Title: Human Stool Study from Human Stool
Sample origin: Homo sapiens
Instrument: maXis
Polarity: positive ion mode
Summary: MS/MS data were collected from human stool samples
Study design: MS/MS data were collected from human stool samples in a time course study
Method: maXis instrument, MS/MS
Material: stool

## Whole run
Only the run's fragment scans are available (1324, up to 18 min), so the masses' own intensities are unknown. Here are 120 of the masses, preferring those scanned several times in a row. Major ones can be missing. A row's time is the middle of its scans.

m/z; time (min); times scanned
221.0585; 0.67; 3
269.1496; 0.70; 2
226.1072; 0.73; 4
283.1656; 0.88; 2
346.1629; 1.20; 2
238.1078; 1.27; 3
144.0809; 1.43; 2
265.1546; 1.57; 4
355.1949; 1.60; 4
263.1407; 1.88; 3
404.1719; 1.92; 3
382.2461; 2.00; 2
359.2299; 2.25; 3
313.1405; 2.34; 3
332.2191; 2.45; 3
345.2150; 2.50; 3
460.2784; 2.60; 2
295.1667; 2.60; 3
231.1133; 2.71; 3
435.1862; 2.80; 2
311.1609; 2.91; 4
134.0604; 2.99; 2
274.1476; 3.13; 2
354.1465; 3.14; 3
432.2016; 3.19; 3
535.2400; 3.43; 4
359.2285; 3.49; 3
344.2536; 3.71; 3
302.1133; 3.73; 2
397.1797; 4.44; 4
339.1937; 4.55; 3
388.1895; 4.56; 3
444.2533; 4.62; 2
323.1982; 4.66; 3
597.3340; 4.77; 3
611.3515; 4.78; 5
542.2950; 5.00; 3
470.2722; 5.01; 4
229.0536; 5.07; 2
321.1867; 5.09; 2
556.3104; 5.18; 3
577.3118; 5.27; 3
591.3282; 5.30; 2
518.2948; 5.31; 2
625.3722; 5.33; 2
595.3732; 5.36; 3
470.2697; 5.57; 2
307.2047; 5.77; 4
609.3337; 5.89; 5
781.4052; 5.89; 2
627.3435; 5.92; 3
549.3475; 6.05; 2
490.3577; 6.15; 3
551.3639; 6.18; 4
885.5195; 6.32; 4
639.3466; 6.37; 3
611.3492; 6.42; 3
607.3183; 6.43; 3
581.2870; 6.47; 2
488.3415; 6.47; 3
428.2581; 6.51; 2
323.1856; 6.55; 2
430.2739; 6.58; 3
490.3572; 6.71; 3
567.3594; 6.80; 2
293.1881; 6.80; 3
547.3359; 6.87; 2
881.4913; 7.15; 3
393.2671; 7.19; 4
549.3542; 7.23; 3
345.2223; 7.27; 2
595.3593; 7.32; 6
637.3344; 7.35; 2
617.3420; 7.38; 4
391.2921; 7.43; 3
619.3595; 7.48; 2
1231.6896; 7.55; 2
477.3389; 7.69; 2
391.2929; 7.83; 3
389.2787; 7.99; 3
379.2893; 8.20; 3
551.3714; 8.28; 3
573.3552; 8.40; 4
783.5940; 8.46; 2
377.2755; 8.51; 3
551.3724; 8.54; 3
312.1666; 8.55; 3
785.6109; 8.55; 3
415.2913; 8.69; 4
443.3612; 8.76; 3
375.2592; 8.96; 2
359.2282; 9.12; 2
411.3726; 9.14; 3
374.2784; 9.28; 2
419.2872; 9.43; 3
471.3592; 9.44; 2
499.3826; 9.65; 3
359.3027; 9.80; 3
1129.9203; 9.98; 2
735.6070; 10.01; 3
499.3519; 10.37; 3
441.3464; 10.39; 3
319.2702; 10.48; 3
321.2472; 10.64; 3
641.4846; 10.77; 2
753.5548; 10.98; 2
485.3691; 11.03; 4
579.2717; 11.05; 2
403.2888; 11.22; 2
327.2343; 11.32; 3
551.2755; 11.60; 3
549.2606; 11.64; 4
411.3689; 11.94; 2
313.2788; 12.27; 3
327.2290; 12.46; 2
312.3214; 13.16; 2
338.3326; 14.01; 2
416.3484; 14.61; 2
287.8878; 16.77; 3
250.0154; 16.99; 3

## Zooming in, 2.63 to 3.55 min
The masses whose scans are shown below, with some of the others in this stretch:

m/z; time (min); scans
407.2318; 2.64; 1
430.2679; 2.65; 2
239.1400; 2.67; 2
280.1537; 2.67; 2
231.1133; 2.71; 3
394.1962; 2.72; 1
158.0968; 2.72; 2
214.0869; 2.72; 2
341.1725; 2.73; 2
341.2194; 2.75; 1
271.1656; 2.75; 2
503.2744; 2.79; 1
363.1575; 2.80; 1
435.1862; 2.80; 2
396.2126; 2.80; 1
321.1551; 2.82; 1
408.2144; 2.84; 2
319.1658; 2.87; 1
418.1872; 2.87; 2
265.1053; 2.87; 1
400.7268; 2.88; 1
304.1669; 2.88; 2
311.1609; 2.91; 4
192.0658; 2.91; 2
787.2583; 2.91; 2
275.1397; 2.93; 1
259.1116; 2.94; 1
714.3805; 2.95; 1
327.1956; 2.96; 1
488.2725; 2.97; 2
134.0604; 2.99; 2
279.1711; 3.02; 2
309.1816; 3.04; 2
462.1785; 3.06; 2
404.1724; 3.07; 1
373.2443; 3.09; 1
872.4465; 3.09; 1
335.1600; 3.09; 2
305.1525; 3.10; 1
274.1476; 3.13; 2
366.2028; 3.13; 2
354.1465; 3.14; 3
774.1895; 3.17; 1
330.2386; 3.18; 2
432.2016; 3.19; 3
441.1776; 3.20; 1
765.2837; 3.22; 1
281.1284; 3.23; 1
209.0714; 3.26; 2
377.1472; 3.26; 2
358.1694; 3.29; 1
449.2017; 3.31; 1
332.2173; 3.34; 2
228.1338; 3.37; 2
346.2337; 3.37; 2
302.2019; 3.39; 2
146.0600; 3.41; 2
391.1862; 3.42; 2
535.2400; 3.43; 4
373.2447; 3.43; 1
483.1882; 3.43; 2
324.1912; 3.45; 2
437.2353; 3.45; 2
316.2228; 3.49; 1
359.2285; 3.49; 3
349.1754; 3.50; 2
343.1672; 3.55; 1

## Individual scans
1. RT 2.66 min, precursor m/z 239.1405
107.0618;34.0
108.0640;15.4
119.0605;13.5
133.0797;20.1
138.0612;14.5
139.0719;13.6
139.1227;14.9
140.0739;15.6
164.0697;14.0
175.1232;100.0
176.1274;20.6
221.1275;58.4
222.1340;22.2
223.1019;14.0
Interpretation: C12H19N2O3+; most likely C12H18N2O3 as [M+H]+. No structure assigned. A better scan would help confirm this. Estimated probability 0.92.
Fragment ions: 107.0618 C6H7N2+ | 119.0605 C7H7N2+ | 139.1227 C8H15N2+ | 164.0697 C9H10NO2+ loss of C3H9NO | 175.1232 C11H15N2+ loss of CH2O2 + H2O | 221.1275 C12H17N2O2+ loss of H2O

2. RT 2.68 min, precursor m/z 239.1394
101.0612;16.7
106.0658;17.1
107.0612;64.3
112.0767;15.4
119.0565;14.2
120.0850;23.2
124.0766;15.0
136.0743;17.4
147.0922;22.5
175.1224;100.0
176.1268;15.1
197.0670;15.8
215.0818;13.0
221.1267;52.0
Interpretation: Tentative composition C12H19N2O3+. Estimated probability 0.61.
Fragment ions: 101.0612 C5H9O2+ | 106.0658 C7H8N+ | 107.0612 C6H7N2+ | 112.0767 C6H10NO+ | 124.0766 C7H10NO+ | 136.0743 C8H10NO+ | 147.0922 C9H11N2+ loss of C3H8O3 | 175.1224 C11H15N2+ loss of CH2O2 + H2O | 221.1267 C12H17N2O2+ loss of H2O

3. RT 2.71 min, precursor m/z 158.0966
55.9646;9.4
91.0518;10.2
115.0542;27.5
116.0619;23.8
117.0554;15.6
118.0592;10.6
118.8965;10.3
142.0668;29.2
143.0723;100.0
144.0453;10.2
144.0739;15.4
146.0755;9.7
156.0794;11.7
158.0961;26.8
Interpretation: C11H12N+; most likely C11H11N as [M+H]+. No structure assigned. A better scan would help confirm this. Estimated probability 0.84.
Fragment ions: 115.0542 C9H7+ loss of C2H5N | 142.0668 C10H8N+ loss of CH4 | 158.0961 precursor

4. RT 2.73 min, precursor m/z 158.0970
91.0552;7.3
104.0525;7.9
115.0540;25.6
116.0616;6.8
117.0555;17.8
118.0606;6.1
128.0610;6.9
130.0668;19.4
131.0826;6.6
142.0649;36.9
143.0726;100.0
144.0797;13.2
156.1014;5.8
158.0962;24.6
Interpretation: Composition C11H12N+; not identified further. May be an in-source fragment. Estimated probability 1.00.
Fragment ions: 91.0552 C7H7+ loss of C4H5N | 115.0540 C9H7+ loss of C2H5N | 130.0668 C9H8N+ loss of C2H4 | 142.0649 C10H8N+ loss of CH4 | 144.0797 C10H10N+ loss of CH2 | 158.0962 precursor

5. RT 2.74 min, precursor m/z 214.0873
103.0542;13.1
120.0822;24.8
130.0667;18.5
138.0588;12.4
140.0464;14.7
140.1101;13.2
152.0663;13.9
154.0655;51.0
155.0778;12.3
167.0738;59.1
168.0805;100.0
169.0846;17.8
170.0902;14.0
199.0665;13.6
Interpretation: C13H12NO2+; most likely C13H11NO2 as [M+H]+. No structure assigned. Estimated probability 0.74.
Chance of each structure for C13H11NO2 [M+H]+: 2,3-dihydro-1H-cyclopenta[b]quinoline-9-carboxylic acid, O=C(O)c1c2c(nc3ccccc13)CCC2: 0.19 | other: 0.81
Fragment ions: 103.0542 C8H7+ | 130.0667 C9H8N+ loss of C4H4O2 | 154.0655 C11H8N+ loss of C2H4O2 | 168.0805 C12H10N+ loss of CH2O2

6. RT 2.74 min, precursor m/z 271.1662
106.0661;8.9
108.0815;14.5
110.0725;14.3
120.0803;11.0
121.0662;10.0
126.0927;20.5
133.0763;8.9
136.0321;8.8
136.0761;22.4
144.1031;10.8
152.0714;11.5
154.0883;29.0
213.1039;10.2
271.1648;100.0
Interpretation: Tentative composition C13H23N2O4+. A better scan would help confirm this. Estimated probability 0.72.
Fragment ions: 106.0661 C7H8N+ | 108.0815 C7H10N+ | 120.0803 C8H10N+ | 121.0662 C8H9O+ | 126.0927 C7H12NO+ | 133.0763 C8H9N2+ | 136.0761 C8H10NO+ | 144.1031 C7H14NO2+ | 152.0714 C8H10NO2+ | 271.1648 precursor

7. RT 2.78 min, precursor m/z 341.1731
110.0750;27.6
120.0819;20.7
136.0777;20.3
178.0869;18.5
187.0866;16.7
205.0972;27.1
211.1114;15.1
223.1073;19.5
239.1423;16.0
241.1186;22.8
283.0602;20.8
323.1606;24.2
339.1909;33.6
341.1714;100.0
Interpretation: Tentative composition C16H25N2O6+. A better scan would help confirm this. Estimated probability 0.65.
Chance of each structure for C16H24N2O6 [M+H]+: Cc1cccc(C(O)CN(CCO)C(=O)OC(C)(C)C)c1[N+](=O)[O-]: 0.21 | other: 0.79
Fragment ions: 120.0819 C8H10N+ | 178.0869 C10H12NO2+ | 187.0866 C11H11N2O+ | 205.0972 C11H13N2O2+ | 211.1114 C15H15O+ | 223.1073 C11H15N2O3+ | 241.1186 C11H17N2O4+ | 323.1606 C16H23N2O5+ loss of H2O | 341.1714 precursor

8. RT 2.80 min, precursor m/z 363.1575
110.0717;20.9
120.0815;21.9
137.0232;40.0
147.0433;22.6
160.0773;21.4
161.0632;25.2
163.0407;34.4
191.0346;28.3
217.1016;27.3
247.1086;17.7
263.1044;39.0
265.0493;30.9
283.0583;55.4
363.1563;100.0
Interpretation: Losses from the precursor: C6H10O4 to 217.1016, C8H13NO5 to 160.0773.

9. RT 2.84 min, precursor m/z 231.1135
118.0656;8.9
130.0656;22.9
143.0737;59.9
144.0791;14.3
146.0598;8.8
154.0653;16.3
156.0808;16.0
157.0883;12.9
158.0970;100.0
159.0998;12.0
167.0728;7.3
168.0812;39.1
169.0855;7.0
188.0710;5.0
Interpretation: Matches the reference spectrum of Tetrahydroharman-3-carboxylic acid. Formula C13H14N2O2, ion [M+H]+, structure CC1NC(C(=O)O)Cc2c1[nH]c1ccccc21. Class: Alkaloids and derivatives / Harmala alkaloids.
Fragment ions: 118.0656 C8H8N+ | 130.0656 C9H8N+ indolylmethyl (quinolinium) | 146.0598 C9H8NO+ loss of C4H7NO | 154.0653 C11H8N+ loss of C2H7NO2 | 156.0808 C11H10N+ loss of C2H5NO2 | 158.0970 C11H12N+ loss of C2H3NO2 | 168.0812 C12H10N+ loss of CH5NO2 | 188.0710 C11H10NO2+ loss of C2H5N

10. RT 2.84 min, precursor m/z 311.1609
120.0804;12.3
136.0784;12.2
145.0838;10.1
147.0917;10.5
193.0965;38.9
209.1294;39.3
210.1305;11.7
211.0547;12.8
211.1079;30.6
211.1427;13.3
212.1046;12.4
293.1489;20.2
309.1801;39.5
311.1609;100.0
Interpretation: Losses from the precursor: H2O to 293.1489.

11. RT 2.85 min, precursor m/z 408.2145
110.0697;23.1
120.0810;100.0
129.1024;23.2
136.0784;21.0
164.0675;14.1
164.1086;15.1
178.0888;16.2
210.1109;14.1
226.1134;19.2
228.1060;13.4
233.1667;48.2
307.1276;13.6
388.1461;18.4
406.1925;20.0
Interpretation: Tentative composition C20H30N3O6+. A better scan would help confirm this. Estimated probability 0.73.
Chance of each structure for C20H29N3O6 [M+H]+: Phe-Leu-Glu, CC(C)CC(NC(=O)C(N)Cc1ccccc1)C(=O)NC(CCC(=O)O)C(=O)O: 0.14 | Phe-Ile-Glu, CCC(C)C(NC(=O)C(N)Cc1ccccc1)C(=O)NC(CCC(=O)O)C(=O)O: 0.05 | Phe-Glu-Leu, CC(C)CC(NC(=O)C(CCC(=O)O)NC(=O)C(N)Cc1ccccc1)C(=O)O: 0.03 | other: 0.78
Fragment ions: 110.0697 C5H8N3+ | 120.0810 C8H10N+ | 129.1024 C6H13N2O+ | 164.0675 C4H10N3O4+ | 164.1086 C10H14NO+ | 233.1667 C14H21N2O+ | 307.1276 C15H19N2O5+

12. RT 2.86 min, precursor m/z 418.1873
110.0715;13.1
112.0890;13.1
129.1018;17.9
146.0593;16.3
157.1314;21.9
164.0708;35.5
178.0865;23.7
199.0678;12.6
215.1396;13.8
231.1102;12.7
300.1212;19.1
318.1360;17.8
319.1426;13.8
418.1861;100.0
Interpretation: Not annotated.

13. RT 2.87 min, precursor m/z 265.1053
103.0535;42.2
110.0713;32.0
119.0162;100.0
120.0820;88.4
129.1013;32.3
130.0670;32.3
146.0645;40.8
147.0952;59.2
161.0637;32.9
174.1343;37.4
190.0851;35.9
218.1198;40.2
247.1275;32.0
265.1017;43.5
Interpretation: Losses from the precursor: C6H10O5 to 103.0535.

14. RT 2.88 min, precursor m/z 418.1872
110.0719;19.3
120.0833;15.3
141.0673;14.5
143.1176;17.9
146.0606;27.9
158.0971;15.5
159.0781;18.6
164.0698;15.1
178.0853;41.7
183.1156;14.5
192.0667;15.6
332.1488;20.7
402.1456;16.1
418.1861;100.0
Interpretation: Not annotated.

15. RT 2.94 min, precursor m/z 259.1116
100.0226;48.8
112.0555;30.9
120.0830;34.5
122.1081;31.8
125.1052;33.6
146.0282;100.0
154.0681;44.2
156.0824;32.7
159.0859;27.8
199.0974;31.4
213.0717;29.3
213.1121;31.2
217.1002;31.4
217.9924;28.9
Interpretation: Losses from the precursor: C2H2O to 217.1002, C2H6O to 213.0717. Ranked ion formulas (unconfirmed): C11H19N2O3S+, score 0.16.

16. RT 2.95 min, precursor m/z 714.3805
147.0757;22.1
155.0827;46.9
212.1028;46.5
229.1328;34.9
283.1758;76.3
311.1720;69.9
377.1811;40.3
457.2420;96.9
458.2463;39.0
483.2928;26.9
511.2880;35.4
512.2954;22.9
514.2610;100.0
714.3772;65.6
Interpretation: C30H52N9O11+; most likely C30H51N9O11 as [M+H]+. No structure assigned. Estimated probability 0.91. Likely class: Polypeptides.
Fragment ions: 147.0757 C5H11N2O3+ | 155.0827 C7H11N2O2+ | 229.1328 C14H17N2O+ | 714.3772 precursor

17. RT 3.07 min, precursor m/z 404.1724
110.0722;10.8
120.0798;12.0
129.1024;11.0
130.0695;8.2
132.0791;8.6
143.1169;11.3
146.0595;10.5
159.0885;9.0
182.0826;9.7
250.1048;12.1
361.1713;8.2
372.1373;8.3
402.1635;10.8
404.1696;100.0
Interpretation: Tentative composition C21H26NO7+. A better scan would help confirm this. Estimated probability 0.57.
Fragment ions: 120.0798 C8H10N+ | 132.0791 C9H10N+ | 146.0595 C9H8NO+ | 182.0826 C9H12NO3+

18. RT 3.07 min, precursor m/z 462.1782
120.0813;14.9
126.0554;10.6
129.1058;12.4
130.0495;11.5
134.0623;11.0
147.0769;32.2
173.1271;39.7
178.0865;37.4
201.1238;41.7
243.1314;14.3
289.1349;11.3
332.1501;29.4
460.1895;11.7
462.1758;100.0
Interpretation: Fragments with one fitting formula: 120.0813 C8H10N+.

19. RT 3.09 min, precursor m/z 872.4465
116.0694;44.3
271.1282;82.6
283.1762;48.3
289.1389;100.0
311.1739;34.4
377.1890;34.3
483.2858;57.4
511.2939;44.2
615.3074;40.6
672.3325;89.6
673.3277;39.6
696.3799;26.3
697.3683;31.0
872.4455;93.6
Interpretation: Fragments with one fitting formula: 116.0694 C5H10NO2+.

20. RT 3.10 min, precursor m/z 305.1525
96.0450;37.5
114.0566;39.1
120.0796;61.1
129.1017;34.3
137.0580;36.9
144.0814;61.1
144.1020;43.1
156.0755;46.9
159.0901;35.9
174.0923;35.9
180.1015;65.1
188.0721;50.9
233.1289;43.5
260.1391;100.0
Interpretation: Fragments with one fitting formula: 114.0566 C5H8NO2+.

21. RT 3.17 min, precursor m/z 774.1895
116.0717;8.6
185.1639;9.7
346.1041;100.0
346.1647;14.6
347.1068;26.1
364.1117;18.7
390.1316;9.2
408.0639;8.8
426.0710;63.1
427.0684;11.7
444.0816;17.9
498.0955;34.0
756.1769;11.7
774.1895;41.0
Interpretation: C29H37N5O18P+; most likely C29H36N5O18P as [M+H]+. No structure assigned. Estimated probability 0.75. Likely class: Carboxylic acids and derivatives.
Chance of each structure for C29H36N5O18P [M+H]+: CC(OP(=O)(O)OCC(O)C(O)C(O)Cn1c2cc(=O)ccc-2cc2c(O)nc(O)nc21)C(=O)NC(CCC(=O)NC(CCC(=O)O)C(=O)O)C(=O)O: 0.38 | CC(OP(=O)(O)OCC(O)C(O)C(O)CC1C(=O)C=Cc2cc3c(=O)[nH]c(=O)[nH]c3nc21)C(=O)NC(CCC(=O)NC(CCC(=O)O)C(=O)O)C(=O)O: 0.08 | CC(OP(=O)(O)OCC(O)C(O)C(O)Cn1c2cc(=O)ccc-2cc2c(=O)[nH]c(=O)[nH]c21)C(=O)NC(CCC(=O)O)C(=O)NC(CCC(=O)O)C(=O)O: 0.06 | CC(OP(=O)(O)OCC(O)C(O)C(O)Cn1c2nc(=O)nc(O)c-2cc2ccc(O)cc21)C(=O)NC(CCC(=O)NC(CCC(=O)O)C(=O)O)C(=O)O: 0.05 | other: 0.43
Fragment ions: 116.0717 C5H10NO2+ | 185.1639 C10H21N2O+ | 756.1769 C29H35N5O17P+ loss of H2O | 774.1895 precursor

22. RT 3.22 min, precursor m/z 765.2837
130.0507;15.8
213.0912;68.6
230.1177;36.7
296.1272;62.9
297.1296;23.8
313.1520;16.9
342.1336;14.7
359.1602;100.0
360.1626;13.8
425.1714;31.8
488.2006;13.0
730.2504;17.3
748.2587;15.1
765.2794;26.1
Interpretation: [M+H]+ of C34H44N4O16; a weak lead is NCc1cc(COc2ccc(CCNC(=O)CCC(NC(=O)CCC(NC(=O)C(O)CC(C(=O)O)C(CCC(=O)O)C(=O)O)C(=O)O)C(=O)O)cc2)co1 or something close to it. Estimated probability 0.51.
Chance of each structure for C34H44N4O16 [M+H]+: NCc1cc(COc2ccc(CCNC(=O)CCC(NC(=O)CCC(NC(=O)C(O)CC(C(=O)O)C(CCC(=O)O)C(=O)O)C(=O)O)C(=O)O)cc2)co1: 0.13 | other: 0.87
Fragment ions: 130.0507 C5H8NO3+ | 213.0912 C14H13O2+ | 230.1177 C14H16NO2+ | 730.2504 C34H40N3O15+ loss of H2O + NH3 | 748.2587 C34H42N3O16+ loss of NH3 | 765.2794 precursor

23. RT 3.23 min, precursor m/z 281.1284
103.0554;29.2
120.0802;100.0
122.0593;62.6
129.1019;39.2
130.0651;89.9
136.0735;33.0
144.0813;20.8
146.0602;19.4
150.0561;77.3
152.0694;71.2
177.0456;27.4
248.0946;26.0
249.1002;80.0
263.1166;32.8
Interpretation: Tentative composition C17H17N2O2+. Estimated probability 0.59.
Fragment ions: 103.0554 C8H7+ | 120.0802 C8H10N+ | 122.0593 C7H8NO+ | 130.0651 C9H8N+ | 144.0813 C10H10N+ | 146.0602 C9H8NO+ | 150.0561 C8H8NO2+ | 152.0694 C8H10NO2+ | 249.1002 C16H13N2O+ loss of CH4O | 263.1166 C17H15N2O+ loss of H2O

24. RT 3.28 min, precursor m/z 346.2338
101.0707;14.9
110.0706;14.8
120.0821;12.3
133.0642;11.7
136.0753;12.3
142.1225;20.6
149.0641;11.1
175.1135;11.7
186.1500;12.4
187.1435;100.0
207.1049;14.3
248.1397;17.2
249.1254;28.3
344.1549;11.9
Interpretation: Tentative composition C21H32NO3+. A better scan would help confirm this. Much of the strong signal is not assigned to this ion.

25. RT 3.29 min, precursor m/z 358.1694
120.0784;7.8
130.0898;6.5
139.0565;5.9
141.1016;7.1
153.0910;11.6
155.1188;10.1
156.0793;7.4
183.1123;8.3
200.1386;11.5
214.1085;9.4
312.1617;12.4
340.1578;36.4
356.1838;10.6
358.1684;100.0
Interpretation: Tentative composition C18H21FN5O2+. A better scan would help confirm this. Estimated probability 0.68.
Fragment ions: 120.0784 C3H10N3O2+ | 139.0565 C8H8FO+ | 141.1016 C7H13N2O+ | 153.0910 C9H13O2+ | 155.1188 C8H15N2O+ | 156.0793 C11H10N+ | 183.1123 C9H15N2O2+ | 312.1617 C17H19FN5+ loss of CH2O2 | 340.1578 C18H19FN5O+ loss of H2O | 358.1684 precursor

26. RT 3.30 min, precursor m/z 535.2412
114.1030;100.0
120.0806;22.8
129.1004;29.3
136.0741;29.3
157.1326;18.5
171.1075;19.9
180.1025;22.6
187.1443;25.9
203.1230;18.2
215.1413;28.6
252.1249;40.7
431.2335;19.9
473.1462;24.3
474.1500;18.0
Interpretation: Unknown.

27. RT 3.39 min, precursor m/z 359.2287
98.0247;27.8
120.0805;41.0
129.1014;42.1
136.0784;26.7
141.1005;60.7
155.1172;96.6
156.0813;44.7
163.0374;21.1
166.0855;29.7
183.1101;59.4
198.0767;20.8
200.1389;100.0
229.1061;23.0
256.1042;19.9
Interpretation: [M+H]+ of C16H30N4O5; a weak lead is Asn-Ile-Leu, CCC(C)C(NC(=O)C(N)CC(N)=O)C(=O)NC(CC(C)C)C(=O)O or something close to it. A better scan would help confirm this. Estimated probability 0.51.
Fragment ions: 98.0247 C4H4NO2+ | 120.0805 C8H10N+ | 129.1014 C6H13N2O+ | 141.1005 C7H13N2O+ | 155.1172 C8H15N2O+ | 156.0813 C11H10N+ | 166.0855 C9H12NO2+ | 183.1101 C4H15N4O4+ | 198.0767 C9H12NO4+ | 200.1389 C9H18N3O2+ | 229.1061 C11H17O5+

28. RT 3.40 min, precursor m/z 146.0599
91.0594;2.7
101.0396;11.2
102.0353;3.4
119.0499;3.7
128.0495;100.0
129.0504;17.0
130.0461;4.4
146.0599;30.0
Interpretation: Composition C9H8NO+; not identified further. Estimated probability 1.00. Likely class: Isoquinolines and derivatives.
Fragment ions: 101.0396 C8H5+ loss of CH3NO | 128.0495 C9H6N+ loss of H2O | 146.0599 precursor

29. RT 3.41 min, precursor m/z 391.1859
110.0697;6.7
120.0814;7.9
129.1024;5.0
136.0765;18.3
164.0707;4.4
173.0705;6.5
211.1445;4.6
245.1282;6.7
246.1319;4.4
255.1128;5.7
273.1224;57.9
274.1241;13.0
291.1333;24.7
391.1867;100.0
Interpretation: Losses from the precursor: C6H10O4 to 245.1282. Ranked ion formulas (unconfirmed): C20H27N2O6+, score 0.30.

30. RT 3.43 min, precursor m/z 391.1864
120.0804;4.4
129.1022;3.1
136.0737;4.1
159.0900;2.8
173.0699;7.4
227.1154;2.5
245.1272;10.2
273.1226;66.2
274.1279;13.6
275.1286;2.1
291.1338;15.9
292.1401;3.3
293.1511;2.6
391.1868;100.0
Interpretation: Losses from the precursor: C6H10O4 to 245.1272. Ranked ion formulas (unconfirmed): C20H27N2O6+, score 0.79. The first would be C20H26N2O6 as [M+H]+. If C20H27N2O6+: assigned product ions: 291.1338 C15H19N2O4+, 273.1226 C15H17N2O3+, 245.1272 C14H17N2O2+, 173.0699 C10H9N2O+, 159.0900 C10H11N2+, 129.1022 C6H13N2O+, 120.0804 C8H10N+.

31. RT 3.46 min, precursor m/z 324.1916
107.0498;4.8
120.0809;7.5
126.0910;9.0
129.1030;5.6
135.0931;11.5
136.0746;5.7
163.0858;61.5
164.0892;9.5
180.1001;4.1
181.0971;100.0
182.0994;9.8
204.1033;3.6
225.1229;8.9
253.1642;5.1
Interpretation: Tentative composition C21H26NO2+. A better scan would help confirm this. Much of the strong signal is not assigned to this ion.

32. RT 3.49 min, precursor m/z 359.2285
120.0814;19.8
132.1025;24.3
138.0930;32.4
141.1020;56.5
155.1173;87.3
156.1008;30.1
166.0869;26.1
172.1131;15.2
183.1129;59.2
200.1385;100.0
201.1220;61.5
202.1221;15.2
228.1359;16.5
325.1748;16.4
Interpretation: [M+H]+ of C16H30N4O5; a weak lead is Asn-Ile-Leu, CCC(C)C(NC(=O)C(N)CC(N)=O)C(=O)NC(CC(C)C)C(=O)O or something close to it. Estimated probability 0.51. Likely class: Polypeptides.
Fragment ions: 120.0814 C8H10N+ | 132.1025 C6H14NO2+ | 138.0930 C8H12NO+ | 141.1020 C7H13N2O+ | 155.1173 C8H15N2O+ | 166.0869 C9H12NO2+ | 172.1131 C12H14N+ | 183.1129 C9H15N2O2+ | 200.1385 C9H18N3O2+ | 201.1220 C9H17N2O3+ | 202.1221 C13H16NO+

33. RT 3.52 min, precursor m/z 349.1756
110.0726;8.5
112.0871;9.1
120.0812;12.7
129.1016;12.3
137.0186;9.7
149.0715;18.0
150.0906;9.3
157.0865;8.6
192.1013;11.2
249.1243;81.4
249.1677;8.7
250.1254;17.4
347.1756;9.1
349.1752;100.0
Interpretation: C18H25N2O5+; most likely C18H24N2O5 as [M+H]+. No structure assigned. A better scan would help confirm this. Estimated probability 0.74.
Fragment ions: 120.0812 C8H10N+ | 129.1016 C6H13N2O+ | 137.0186 C2H5N2O5+ | 149.0715 C8H9N2O+ | 150.0906 C9H12NO+ | 157.0865 C8H13O3+ | 192.1013 C11H14NO2+ | 249.1243 C13H17N2O3+ | 349.1752 precursor

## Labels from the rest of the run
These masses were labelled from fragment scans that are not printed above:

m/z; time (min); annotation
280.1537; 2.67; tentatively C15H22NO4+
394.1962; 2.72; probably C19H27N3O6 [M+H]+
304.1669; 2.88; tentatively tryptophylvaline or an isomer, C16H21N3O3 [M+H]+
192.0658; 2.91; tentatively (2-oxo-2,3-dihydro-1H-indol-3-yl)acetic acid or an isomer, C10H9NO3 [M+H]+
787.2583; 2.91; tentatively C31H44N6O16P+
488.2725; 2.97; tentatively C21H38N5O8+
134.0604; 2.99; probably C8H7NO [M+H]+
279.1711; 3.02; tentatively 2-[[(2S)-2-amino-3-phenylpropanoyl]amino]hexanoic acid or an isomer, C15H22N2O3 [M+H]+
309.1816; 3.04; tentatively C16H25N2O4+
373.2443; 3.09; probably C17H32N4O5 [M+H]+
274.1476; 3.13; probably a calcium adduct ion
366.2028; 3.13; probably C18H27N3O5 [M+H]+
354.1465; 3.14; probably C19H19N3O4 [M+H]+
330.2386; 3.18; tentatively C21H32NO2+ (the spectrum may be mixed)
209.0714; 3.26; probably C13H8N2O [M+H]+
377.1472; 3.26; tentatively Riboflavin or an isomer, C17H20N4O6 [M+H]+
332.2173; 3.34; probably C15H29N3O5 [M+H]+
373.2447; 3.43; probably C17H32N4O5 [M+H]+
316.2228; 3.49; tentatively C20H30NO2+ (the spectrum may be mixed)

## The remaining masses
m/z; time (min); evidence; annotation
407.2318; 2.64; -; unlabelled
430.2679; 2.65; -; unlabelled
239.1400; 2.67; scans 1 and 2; probably C12H18N2O3 [M+H]+
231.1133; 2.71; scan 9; putatively Tetrahydroharman-3-carboxylic acid, C13H14N2O2 [M+H]+
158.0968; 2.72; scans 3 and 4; probably C11H11N [M+H]+
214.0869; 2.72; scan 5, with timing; probably [M+H-NH3]+ of the molecule that gives 231.1133 (putatively Tetrahydroharman-3-carboxylic acid)
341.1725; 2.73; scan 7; tentatively C16H25N2O6+
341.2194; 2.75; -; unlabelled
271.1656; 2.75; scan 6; tentatively C13H23N2O4+
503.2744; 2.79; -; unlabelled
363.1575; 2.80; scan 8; unlabelled
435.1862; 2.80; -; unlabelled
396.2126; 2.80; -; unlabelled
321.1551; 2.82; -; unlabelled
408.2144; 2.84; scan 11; tentatively C20H30N3O6+
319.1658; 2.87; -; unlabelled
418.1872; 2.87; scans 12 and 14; unlabelled
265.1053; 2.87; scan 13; unlabelled
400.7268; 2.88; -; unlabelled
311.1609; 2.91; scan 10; unlabelled
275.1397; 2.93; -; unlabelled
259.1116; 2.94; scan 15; unlabelled
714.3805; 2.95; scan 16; probably C30H51N9O11 [M+H]+
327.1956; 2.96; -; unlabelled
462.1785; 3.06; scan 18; unlabelled
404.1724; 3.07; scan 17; tentatively C21H26NO7+
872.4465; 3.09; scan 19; unlabelled
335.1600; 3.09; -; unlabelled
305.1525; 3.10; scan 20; unlabelled
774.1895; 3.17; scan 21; probably C29H36N5O18P [M+H]+
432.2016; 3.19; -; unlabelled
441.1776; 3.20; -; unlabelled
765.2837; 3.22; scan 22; tentatively NCc1cc(COc2ccc(CCNC(=O)CCC(NC(=O)CCC(NC(=O)C(O)CC(C(=O)O)C(CCC(=O)O)C(=O)O)C(=O)O)C(=O)O)cc2)co1 or an isomer, C34H44N4O16 [M+H]+
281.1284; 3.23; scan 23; tentatively C17H17N2O2+
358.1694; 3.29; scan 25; tentatively C18H21FN5O2+
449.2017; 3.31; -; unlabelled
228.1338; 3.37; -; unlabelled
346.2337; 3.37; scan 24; tentatively C21H32NO3+ (the spectrum may be mixed)
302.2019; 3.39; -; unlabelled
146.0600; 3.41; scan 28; C9H8NO+
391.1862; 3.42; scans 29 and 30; unlabelled
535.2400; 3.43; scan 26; unlabelled
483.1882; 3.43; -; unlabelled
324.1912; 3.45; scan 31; tentatively C21H26NO2+ (the spectrum may be mixed)
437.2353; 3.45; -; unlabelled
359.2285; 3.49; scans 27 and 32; tentatively Asn-Ile-Leu or an isomer, C16H30N4O5 [M+H]+
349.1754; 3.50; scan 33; probably C18H24N2O5 [M+H]+
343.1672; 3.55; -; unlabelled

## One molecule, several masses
- At 2.71 min, 2 masses probably come from one molecule, putatively Tetrahydroharman-3-carboxylic acid (C13H14N2O2): 231.1133 [M+H]+ and 214.0869 [M+H-NH3]+.